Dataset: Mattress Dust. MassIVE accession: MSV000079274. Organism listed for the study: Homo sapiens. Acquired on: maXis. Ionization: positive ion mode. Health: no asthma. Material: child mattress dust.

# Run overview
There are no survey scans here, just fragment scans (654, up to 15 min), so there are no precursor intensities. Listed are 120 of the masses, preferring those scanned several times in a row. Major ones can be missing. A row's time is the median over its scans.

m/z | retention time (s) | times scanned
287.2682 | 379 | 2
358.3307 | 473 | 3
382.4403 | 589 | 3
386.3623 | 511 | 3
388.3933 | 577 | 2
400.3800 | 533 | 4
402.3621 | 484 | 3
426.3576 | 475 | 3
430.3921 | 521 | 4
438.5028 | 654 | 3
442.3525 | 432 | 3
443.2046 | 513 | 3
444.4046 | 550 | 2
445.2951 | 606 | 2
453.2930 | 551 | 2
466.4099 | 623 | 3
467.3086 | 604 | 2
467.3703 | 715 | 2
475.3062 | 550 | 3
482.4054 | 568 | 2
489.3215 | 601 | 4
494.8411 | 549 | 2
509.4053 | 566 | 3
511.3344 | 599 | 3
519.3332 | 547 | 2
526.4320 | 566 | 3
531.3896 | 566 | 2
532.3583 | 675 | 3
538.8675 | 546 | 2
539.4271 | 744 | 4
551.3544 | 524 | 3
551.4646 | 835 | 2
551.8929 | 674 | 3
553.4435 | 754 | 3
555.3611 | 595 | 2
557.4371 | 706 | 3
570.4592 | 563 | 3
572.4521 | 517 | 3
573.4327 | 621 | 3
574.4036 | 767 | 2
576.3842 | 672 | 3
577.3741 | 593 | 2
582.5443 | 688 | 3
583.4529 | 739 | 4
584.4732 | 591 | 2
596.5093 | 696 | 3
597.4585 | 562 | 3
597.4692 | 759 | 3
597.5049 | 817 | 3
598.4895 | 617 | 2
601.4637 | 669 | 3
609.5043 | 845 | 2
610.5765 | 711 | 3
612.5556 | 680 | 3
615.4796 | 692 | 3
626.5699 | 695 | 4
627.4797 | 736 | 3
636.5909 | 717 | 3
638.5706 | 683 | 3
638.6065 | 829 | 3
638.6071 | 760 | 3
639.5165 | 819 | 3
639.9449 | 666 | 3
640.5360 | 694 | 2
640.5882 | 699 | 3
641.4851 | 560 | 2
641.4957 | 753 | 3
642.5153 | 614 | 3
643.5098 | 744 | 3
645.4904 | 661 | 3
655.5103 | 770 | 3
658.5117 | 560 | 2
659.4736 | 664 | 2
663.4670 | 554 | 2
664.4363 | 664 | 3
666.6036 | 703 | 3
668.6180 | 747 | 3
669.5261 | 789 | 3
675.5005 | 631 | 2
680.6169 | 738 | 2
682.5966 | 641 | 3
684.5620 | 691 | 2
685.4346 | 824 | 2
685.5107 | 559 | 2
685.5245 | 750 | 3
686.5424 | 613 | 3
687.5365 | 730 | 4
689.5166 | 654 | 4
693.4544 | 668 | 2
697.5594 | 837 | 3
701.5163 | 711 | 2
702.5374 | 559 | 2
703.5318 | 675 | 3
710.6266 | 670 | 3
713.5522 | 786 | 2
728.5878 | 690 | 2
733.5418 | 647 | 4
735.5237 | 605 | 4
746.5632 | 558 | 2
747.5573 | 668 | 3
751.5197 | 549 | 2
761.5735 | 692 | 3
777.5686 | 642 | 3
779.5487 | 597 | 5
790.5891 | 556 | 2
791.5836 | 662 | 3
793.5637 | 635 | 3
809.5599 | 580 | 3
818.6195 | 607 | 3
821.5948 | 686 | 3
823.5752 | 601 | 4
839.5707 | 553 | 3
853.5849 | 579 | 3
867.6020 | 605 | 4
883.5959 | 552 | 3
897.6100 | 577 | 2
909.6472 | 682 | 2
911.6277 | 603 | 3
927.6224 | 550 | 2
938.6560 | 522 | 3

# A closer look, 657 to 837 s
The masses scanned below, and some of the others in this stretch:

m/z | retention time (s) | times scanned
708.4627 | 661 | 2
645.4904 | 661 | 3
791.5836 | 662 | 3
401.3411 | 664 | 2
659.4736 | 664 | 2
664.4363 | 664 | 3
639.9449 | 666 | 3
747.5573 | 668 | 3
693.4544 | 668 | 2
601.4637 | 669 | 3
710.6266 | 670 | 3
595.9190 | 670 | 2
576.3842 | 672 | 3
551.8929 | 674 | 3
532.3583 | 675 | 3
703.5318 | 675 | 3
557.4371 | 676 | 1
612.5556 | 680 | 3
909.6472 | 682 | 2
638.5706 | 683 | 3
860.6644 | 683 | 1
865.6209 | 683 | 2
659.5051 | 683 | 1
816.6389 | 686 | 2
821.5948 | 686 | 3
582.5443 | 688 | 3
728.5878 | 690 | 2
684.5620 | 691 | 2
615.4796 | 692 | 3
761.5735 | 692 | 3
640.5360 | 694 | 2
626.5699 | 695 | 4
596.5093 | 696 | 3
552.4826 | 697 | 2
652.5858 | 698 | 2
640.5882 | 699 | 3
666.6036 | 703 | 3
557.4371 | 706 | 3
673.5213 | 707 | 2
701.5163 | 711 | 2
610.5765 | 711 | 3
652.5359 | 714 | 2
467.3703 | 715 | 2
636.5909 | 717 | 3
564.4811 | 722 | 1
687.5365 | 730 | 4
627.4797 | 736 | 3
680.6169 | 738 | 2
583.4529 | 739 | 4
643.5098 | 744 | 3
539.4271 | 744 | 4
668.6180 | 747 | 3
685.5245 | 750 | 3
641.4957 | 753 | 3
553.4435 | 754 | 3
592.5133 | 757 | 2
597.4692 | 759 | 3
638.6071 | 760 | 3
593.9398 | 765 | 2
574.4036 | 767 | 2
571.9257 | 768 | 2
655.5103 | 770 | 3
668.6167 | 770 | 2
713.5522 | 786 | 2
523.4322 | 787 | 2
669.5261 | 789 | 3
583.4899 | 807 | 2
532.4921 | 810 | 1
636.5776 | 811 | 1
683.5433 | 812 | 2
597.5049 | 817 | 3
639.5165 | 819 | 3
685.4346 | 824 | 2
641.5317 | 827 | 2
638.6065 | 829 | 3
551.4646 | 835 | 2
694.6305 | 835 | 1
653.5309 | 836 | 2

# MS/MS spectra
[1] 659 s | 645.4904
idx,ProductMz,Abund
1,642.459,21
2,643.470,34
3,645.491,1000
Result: Ion formula probably C34H70NaO9+. This ion alone may not settle the call.

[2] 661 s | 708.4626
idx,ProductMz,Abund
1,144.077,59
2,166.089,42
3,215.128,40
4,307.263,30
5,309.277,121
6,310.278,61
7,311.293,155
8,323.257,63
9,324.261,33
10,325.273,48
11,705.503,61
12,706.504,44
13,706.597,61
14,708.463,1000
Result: Formula candidates: C39H67NO8P+ 0.09. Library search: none.

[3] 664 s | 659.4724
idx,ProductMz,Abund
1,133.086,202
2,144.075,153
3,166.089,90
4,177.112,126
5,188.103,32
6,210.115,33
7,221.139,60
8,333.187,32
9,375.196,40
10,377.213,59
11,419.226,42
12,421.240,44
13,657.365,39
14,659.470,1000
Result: [M+Na]+ of C34H68O10; a weak lead is CCCCCCCCCCCCCCCCCC(=O)OCCOCCOCCOCCOCCOCCOCCOCCO or something close to it. This scan alone may not settle the call.
Peak assignments:
- 375.196 = C16H32NaO8+
- 419.226 = C18H36NaO9+
- 659.470 = C34H68NaO10+ precursor

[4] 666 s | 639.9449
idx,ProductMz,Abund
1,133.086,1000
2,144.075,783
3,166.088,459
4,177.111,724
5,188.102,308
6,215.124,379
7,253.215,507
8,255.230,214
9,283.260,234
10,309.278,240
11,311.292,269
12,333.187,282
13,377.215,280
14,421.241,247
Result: Low-mass fragments fit 144.075 C5H10N3O2+. No confident formula. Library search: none.

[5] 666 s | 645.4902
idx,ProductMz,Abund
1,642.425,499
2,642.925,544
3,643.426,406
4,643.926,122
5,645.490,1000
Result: Ion formula probably C34H70NaO9+. This ion alone may not settle the call. Much of the strong signal is not assigned to this ion.

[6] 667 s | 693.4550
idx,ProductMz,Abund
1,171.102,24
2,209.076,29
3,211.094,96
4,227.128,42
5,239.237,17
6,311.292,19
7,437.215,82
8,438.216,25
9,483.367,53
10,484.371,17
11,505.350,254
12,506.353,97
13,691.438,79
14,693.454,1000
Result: Ion formula probably C37H66NaO10+.
Peak assignments:
- 171.102 = C9H15O3+
- 209.076 = C9H14NaO4+
- 239.237 = C16H31O+
- 311.292 = C20H39O2+
- 437.215 = C21H34NaO8+
- 693.454 = C37H66NaO10+ precursor

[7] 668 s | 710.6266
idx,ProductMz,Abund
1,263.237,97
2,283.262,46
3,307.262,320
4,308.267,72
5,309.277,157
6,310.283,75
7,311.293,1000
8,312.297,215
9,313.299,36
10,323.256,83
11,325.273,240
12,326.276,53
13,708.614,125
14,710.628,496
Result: Ion formula probably C43H84NO6+.
Peak assignments:
- 263.237 = C18H31O+
- 283.262 = C18H35O2+
- 307.262 = C20H35O2+
- 309.277 = C20H37O2+
- 311.293 = C20H39O2+
- 323.256 = C20H35O3+
- 325.273 = C20H37O3+
- 710.628 = C43H84NO6+ precursor

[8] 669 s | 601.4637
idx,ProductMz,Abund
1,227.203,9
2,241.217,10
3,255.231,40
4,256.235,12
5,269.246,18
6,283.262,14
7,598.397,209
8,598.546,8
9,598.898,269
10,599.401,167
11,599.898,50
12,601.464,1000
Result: Ion formula C32H66NaO8+; adduct and structure open. This ion alone may not settle the call.

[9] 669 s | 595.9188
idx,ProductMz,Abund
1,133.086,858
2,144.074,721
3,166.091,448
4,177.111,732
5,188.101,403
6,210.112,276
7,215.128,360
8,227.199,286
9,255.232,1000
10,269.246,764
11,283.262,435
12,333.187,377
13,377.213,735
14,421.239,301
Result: No confident formula. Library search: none.

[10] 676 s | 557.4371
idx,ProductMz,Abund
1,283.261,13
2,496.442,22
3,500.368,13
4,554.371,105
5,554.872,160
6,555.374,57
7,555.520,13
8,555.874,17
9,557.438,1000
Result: Ion formula C30H62NaO7+; adduct and structure open. This ion alone may not settle the call.

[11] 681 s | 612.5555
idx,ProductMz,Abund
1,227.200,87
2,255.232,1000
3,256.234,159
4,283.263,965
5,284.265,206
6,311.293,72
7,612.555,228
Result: No confident formula. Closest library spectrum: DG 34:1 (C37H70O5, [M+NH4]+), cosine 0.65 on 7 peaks; too weak to name it.

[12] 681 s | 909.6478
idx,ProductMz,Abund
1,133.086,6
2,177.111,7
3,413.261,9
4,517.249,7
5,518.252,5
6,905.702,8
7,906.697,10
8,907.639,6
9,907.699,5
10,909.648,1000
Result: Ion formula probably C46H94NaO15+. This ion alone may not settle the call.

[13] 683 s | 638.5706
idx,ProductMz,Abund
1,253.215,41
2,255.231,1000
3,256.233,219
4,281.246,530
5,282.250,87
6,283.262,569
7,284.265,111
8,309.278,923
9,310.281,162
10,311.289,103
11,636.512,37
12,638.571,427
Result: Ion C39H76NO5+, likely [M]+ of C39H76NO5; structure open.
Ranked candidates for C39H76NO5 [M]+:
- 0.15 CCCCCCCCC=CCCCCCCCC(=O)OCC[N+](C)(CCO)CCOC(=O)CCCCCCCCCCCCC (in silico)
- 0.85 something else
Peak assignments:
- 253.215 = C16H29O2+
- 255.231 = C16H31O2+
- 281.246 = C18H33O2+
- 283.262 = C18H35O2+
- 309.278 = C20H37O2+
- 638.571 = C39H76NO5+ precursor

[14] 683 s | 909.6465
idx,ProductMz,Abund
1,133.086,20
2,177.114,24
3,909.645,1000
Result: Ion C46H94NaO15+, likely [M+Na]+ of C46H94O15; structure open. This ion alone may not settle the call.
Peak assignments:
- 133.086 = C6H13O3+
- 177.114 = C8H17O4+
- 909.645 = C46H94NaO15+ precursor

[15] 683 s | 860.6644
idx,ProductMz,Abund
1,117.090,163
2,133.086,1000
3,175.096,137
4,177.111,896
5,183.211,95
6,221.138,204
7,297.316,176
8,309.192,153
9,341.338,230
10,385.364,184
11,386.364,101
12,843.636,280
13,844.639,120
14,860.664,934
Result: Ion C44H94NO14+, likely [M+NH4]+ of C44H90O14; structure open.
Ranked candidates for C44H90O14 [M+NH4]+:
- 0.33 CCCCCCCCCCCCCCCCCCOCCOCCOCCOCCOCCOCCOCCOCCOCCOCCOCCOCCOCCO
- 0.67 something else
Peak assignments:
- 117.090 = C6H13O2+
- 133.086 = C6H13O3+
- 175.096 = C8H15O4+
- 177.111 = C8H17O4+
- 183.211 = C13H27+
- 221.138 = C10H21O5+
- 297.316 = C20H41O+
- 309.192 = C14H29O7+
- 341.338 = C22H45O2+
- 385.364 = C24H49O3+
- 386.364 = C23H48NO3+
- 843.636 = C44H91O14+ (loss of NH3)
- 860.664 = C44H94NO14+ precursor

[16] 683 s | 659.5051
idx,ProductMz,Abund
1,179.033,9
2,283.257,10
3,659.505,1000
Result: Ion formula probably C39H72KO5+. This ion alone may not settle the call.

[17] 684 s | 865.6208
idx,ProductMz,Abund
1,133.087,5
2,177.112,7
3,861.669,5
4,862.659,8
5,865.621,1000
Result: Elutes with scan 15, and together they fit one molecule, C44H90O14, as [M+NH4]+ there and [M+Na]+ here. So this ion is probably C44H90NaO14+.

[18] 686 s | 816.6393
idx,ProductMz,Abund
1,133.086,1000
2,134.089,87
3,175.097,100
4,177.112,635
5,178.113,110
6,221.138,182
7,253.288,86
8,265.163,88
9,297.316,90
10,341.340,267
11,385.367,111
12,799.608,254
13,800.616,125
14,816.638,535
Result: [M+NH4]+ of C42H86O13; a weak lead is CCCCCCCCCCCCCCCCCCOCCOCCOCCOCCOCCOCCOCCOCCOCCOCCOCCOCCO or something close to it.
Ranked candidates for C42H86O13 [M+NH4]+:
- 0.40 CCCCCCCCCCCCCCCCCCOCCOCCOCCOCCOCCOCCOCCOCCOCCOCCOCCOCCO
- 0.03 CC(CCC(COCCOCCOCCOCCOCCOCCOCCOCCOCCOCCOCCOCCO)C(C)CC(C)(C)C)CC(C)(C)C
- 0.57 something else
Peak assignments:
- 133.086 = C6H13O3+
- 175.097 = C8H15O4+
- 177.112 = C8H17O4+
- 221.138 = C10H21O5+
- 253.288 = C18H37+
- 265.163 = C12H25O6+
- 297.316 = C20H41O+
- 341.340 = C22H45O2+
- 385.367 = C24H49O3+
- 799.608 = C42H87O13+ (loss of NH3)
- 800.616 = C41H86NO13+ (loss of CH4)
- 816.638 = C42H90NO13+ precursor

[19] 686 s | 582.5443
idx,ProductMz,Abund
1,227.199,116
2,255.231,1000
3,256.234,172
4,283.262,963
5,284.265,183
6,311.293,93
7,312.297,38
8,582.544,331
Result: Ion formula probably C36H72NO4+. Likely class: Fatty Acyls.
Peak assignments:
- 227.199 = C14H27O2+
- 255.231 = C16H31O2+
- 283.262 = C18H35O2+
- 311.293 = C20H39O2+
- 582.544 = C36H72NO4+ precursor

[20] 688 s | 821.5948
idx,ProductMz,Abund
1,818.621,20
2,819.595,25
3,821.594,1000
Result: Appears at about the same time as scan 18, and together they fit one molecule, C42H86O13, as [M+NH4]+ there and [M+Na]+ here. That would make the ion C42H86NaO13+.

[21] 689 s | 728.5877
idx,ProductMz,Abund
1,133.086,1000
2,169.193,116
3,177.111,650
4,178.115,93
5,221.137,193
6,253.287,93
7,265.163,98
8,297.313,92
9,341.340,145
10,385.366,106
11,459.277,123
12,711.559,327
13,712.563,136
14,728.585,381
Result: [M+NH4]+ of C38H78O11; a weak lead is CCCCCCCCCCCCCCCCCCOCCOCCOCCOCCOCCOCCOCCOCCOCCOCCO or something close to it. This scan alone may not settle the call.
Ranked candidates for C38H78O11 [M+NH4]+:
- 0.31 CCCCCCCCCCCCCCCCCCOCCOCCOCCOCCOCCOCCOCCOCCOCCOCCO
- 0.69 something else
Peak assignments:
- 169.193 = C12H25+
- 253.287 = C18H37+
- 265.163 = C12H25O6+
- 297.313 = C20H41O+
- 341.340 = C22H45O2+
- 385.366 = C24H49O3+
- 459.277 = C20H43O11+
- 711.559 = C38H79O11+ (loss of NH3)
- 728.585 = C38H82NO11+ precursor

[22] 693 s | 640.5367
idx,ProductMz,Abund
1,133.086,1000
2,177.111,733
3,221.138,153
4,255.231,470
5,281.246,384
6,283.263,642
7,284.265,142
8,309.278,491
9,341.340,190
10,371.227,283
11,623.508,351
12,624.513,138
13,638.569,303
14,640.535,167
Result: Ion C34H74NO9+, likely [M+NH4]+ of C34H70O9; structure open.
Ranked candidates for C34H70O9 [M+NH4]+:
- 0.52 CCCCCCCCCCCCCCCCCCOCCOCCOCCOCCOCCOCCOCCOCCO
- 0.48 something else
Peak assignments:
- 255.231 = C16H31O2+
- 281.246 = C18H33O2+
- 283.263 = C18H35O2+
- 309.278 = C20H37O2+
- 341.340 = C22H45O2+
- 371.227 = C16H35O9+
- 623.508 = C34H71O9+ (loss of NH3)
- 640.535 = C34H74NO9+ precursor

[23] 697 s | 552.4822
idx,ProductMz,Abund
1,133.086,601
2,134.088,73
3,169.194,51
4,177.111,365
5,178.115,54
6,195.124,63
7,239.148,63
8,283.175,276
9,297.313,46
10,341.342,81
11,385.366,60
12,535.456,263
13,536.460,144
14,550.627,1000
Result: Ion C30H66NO7+, likely [M+NH4]+ of C30H62O7; structure open.
Ranked candidates for C30H62O7 [M+NH4]+:
- 0.48 CCCCCCCCCCCCCCCCCCOCCOCCOCCOCCOCCOCCO
- 0.52 something else
Peak assignments:
- 169.194 = C12H25+
- 195.124 = C8H19O5+
- 239.148 = C10H23O6+
- 283.175 = C12H27O7+
- 297.313 = C20H41O+
- 535.456 = C30H63O7+ (loss of NH3)

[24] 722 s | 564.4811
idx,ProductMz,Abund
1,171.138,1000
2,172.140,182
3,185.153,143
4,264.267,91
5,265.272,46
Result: Formula candidates: C38H62NO2+ 0.25. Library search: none.

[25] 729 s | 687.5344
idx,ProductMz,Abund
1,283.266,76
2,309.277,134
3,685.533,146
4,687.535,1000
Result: Ion formula probably C41H76KO5+. This ion alone may not settle the call.
Peak assignments:
- 283.266 = C18H35O2+
- 309.277 = C20H37O2+

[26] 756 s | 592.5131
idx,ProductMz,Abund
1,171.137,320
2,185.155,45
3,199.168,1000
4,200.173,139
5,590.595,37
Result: Formula candidates: C33H70NO7+ 0.39; C40H66NO2+ 0.14. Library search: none.

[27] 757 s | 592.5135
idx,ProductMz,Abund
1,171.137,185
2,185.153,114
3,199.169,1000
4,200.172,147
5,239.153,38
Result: Formula candidates: C33H70NO7+ 0.37. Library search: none.

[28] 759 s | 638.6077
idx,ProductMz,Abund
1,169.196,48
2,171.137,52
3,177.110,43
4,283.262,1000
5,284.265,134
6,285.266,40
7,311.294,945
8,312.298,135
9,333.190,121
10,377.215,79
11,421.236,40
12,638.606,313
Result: Ion formula probably C40H80NO4+.
Peak assignments:
- 169.196 = C12H25+
- 171.137 = C10H19O2+
- 283.262 = C18H35O2+
- 311.294 = C20H39O2+
- 638.606 = C40H80NO4+ precursor

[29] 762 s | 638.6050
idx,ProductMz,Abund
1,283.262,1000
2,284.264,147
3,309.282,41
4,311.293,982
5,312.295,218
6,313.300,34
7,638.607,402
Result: Ion formula probably C40H80NO4+.
Peak assignments:
- 283.262 = C18H35O2+
- 309.282 = C20H37O2+
- 311.293 = C20H39O2+
- 638.607 = C40H80NO4+ precursor

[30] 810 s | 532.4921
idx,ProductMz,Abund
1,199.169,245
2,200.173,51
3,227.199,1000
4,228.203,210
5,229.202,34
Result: Formula candidates: C31H66NO5+ 0.35. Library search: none.

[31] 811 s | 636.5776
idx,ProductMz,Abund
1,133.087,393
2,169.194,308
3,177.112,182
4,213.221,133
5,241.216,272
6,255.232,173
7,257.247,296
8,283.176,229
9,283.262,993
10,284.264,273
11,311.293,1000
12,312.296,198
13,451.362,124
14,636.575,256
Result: Low-mass fragments fit 169.194 C12H25+. No confident formula. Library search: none.

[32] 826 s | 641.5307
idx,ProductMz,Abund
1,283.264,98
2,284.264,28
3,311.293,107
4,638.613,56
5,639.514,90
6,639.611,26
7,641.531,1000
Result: Formula candidates: C45H69O2+ 0.21. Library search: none.

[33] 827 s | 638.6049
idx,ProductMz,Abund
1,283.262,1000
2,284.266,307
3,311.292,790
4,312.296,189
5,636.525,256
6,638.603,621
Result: Ion formula probably C40H80NO4+.
Peak assignments:
- 283.262 = C18H35O2+
- 311.292 = C20H39O2+
- 638.603 = C40H80NO4+ precursor

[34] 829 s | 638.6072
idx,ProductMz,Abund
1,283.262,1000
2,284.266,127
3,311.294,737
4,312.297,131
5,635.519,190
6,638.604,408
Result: Ion formula probably C40H80NO4+.
Peak assignments:
- 283.262 = C18H35O2+
- 311.294 = C20H39O2+
- 638.604 = C40H80NO4+ precursor

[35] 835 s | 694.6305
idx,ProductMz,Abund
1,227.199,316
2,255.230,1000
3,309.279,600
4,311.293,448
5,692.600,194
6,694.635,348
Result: Ion formula probably C43H84NO5+.
Peak assignments:
- 227.199 = C14H27O2+
- 255.230 = C16H31O2+
- 309.279 = C20H37O2+
- 311.293 = C20H39O2+
- 694.635 = C43H84NO5+ precursor

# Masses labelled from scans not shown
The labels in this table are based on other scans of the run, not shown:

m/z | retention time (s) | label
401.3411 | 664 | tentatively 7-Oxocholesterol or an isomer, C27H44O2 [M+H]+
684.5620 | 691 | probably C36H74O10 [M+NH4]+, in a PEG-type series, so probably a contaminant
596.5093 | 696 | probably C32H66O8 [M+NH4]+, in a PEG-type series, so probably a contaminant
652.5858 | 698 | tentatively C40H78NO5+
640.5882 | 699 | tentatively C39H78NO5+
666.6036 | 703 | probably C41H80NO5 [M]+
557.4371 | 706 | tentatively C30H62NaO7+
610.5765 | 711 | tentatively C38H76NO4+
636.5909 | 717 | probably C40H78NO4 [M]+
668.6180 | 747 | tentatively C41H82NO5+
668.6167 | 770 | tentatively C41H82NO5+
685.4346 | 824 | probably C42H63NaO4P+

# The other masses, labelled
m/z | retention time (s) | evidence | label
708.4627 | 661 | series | likely a PEG-type polymer or detergent, one of a series 44.026 Da apart in neutral mass
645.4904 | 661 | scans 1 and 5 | tentatively C34H70NaO9+, in a PEG-type series, so probably a contaminant
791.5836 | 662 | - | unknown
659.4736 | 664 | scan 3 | tentatively CCCCCCCCCCCCCCCCCC(=O)OCCOCCOCCOCCOCCOCCOCCOCCO or an isomer, C34H68O10 [M+Na]+, usually a lab contaminant
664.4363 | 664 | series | likely a PEG-type polymer or detergent, one of a series 44.026 Da apart in neutral mass
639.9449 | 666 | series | likely a PEG-type polymer or detergent, one of a series 44.026 Da apart in neutral mass
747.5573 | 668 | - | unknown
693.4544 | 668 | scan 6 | tentatively C37H66NaO10+
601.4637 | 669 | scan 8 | probably C32H66NaO8+, in a PEG-type series, so probably a contaminant
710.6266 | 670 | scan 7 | tentatively C43H84NO6+
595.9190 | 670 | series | likely a PEG-type polymer or detergent, one of a series 44.026 Da apart in neutral mass
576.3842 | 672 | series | likely a PEG-type polymer or detergent, one of a series 44.026 Da apart in neutral mass
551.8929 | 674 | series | likely a PEG-type polymer or detergent, one of a series 44.026 Da apart in neutral mass
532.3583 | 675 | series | likely a PEG-type polymer or detergent, one of a series 44.026 Da apart in neutral mass
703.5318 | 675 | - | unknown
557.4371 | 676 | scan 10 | probably C30H62NaO7+, in a PEG-type series, so probably a contaminant
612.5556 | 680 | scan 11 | unknown
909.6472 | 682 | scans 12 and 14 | probably C46H94O15 [M+Na]+
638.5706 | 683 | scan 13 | probably C39H76NO5 [M]+
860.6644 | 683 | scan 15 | probably C44H90O14 [M+NH4]+, in a PEG-type series, so probably a contaminant
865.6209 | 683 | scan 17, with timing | probably [M+Na]+ of the molecule that gives 860.6644 (C44H90O14), in a PEG-type series, so probably a contaminant
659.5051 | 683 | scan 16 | tentatively C39H72KO5+
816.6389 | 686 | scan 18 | tentatively CCCCCCCCCCCCCCCCCCOCCOCCOCCOCCOCCOCCOCCOCCOCCOCCOCCOCCO or an isomer, C42H86O13 [M+NH4]+, usually a lab contaminant
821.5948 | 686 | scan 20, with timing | probably [M+Na]+ of the molecule that gives 816.6389 (C42H86O13), usually a lab contaminant
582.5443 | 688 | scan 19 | tentatively C36H72NO4+
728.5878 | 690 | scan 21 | tentatively CCCCCCCCCCCCCCCCCCOCCOCCOCCOCCOCCOCCOCCOCCOCCOCCO or an isomer, C38H78O11 [M+NH4]+, usually a lab contaminant
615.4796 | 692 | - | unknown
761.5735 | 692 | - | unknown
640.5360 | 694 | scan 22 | probably C34H70O9 [M+NH4]+, in a PEG-type series, so probably a contaminant
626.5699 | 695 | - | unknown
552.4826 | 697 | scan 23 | probably C30H62O7 [M+NH4]+, in a PEG-type series, so probably a contaminant
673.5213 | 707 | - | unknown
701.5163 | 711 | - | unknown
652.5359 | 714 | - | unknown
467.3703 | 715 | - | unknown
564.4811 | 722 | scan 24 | unknown
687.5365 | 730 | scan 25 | tentatively C41H76KO5+
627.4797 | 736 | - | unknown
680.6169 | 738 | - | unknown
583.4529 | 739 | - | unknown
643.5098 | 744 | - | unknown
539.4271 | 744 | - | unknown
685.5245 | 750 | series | likely a PEG-type polymer or detergent, one of a series 44.026 Da apart in neutral mass
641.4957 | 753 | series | likely a PEG-type polymer or detergent, one of a series 44.026 Da apart in neutral mass
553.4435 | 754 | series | likely a PEG-type polymer or detergent, one of a series 44.026 Da apart in neutral mass
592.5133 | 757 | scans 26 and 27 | unknown
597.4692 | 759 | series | likely a PEG-type polymer or detergent, one of a series 44.026 Da apart in neutral mass
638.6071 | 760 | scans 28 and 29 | tentatively C40H80NO4+
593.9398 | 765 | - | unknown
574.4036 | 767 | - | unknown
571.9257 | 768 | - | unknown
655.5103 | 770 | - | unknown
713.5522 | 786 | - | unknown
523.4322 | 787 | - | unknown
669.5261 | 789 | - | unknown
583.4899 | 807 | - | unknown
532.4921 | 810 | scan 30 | unknown
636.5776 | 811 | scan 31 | unknown
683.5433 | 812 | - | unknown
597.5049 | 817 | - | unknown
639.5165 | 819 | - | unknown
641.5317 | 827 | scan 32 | unknown
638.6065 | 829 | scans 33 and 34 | tentatively C40H80NO4+
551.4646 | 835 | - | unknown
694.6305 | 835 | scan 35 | tentatively C43H84NO5+
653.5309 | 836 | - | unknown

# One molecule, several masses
- At 683 s, 2 masses probably come from one molecule, C44H90O14, in a PEG-type series, so probably a contaminant: 860.6644 [M+NH4]+ and 865.6209 [M+Na]+.
- At 686 s, 2 masses probably come from one molecule, tentatively CCCCCCCCCCCCCCCCCCOCCOCCOCCOCCOCCOCCOCCOCCOCCOCCOCCOCCO or an isomer (C42H86O13), usually a lab contaminant: 816.6389 [M+NH4]+ and 821.5948 [M+Na]+.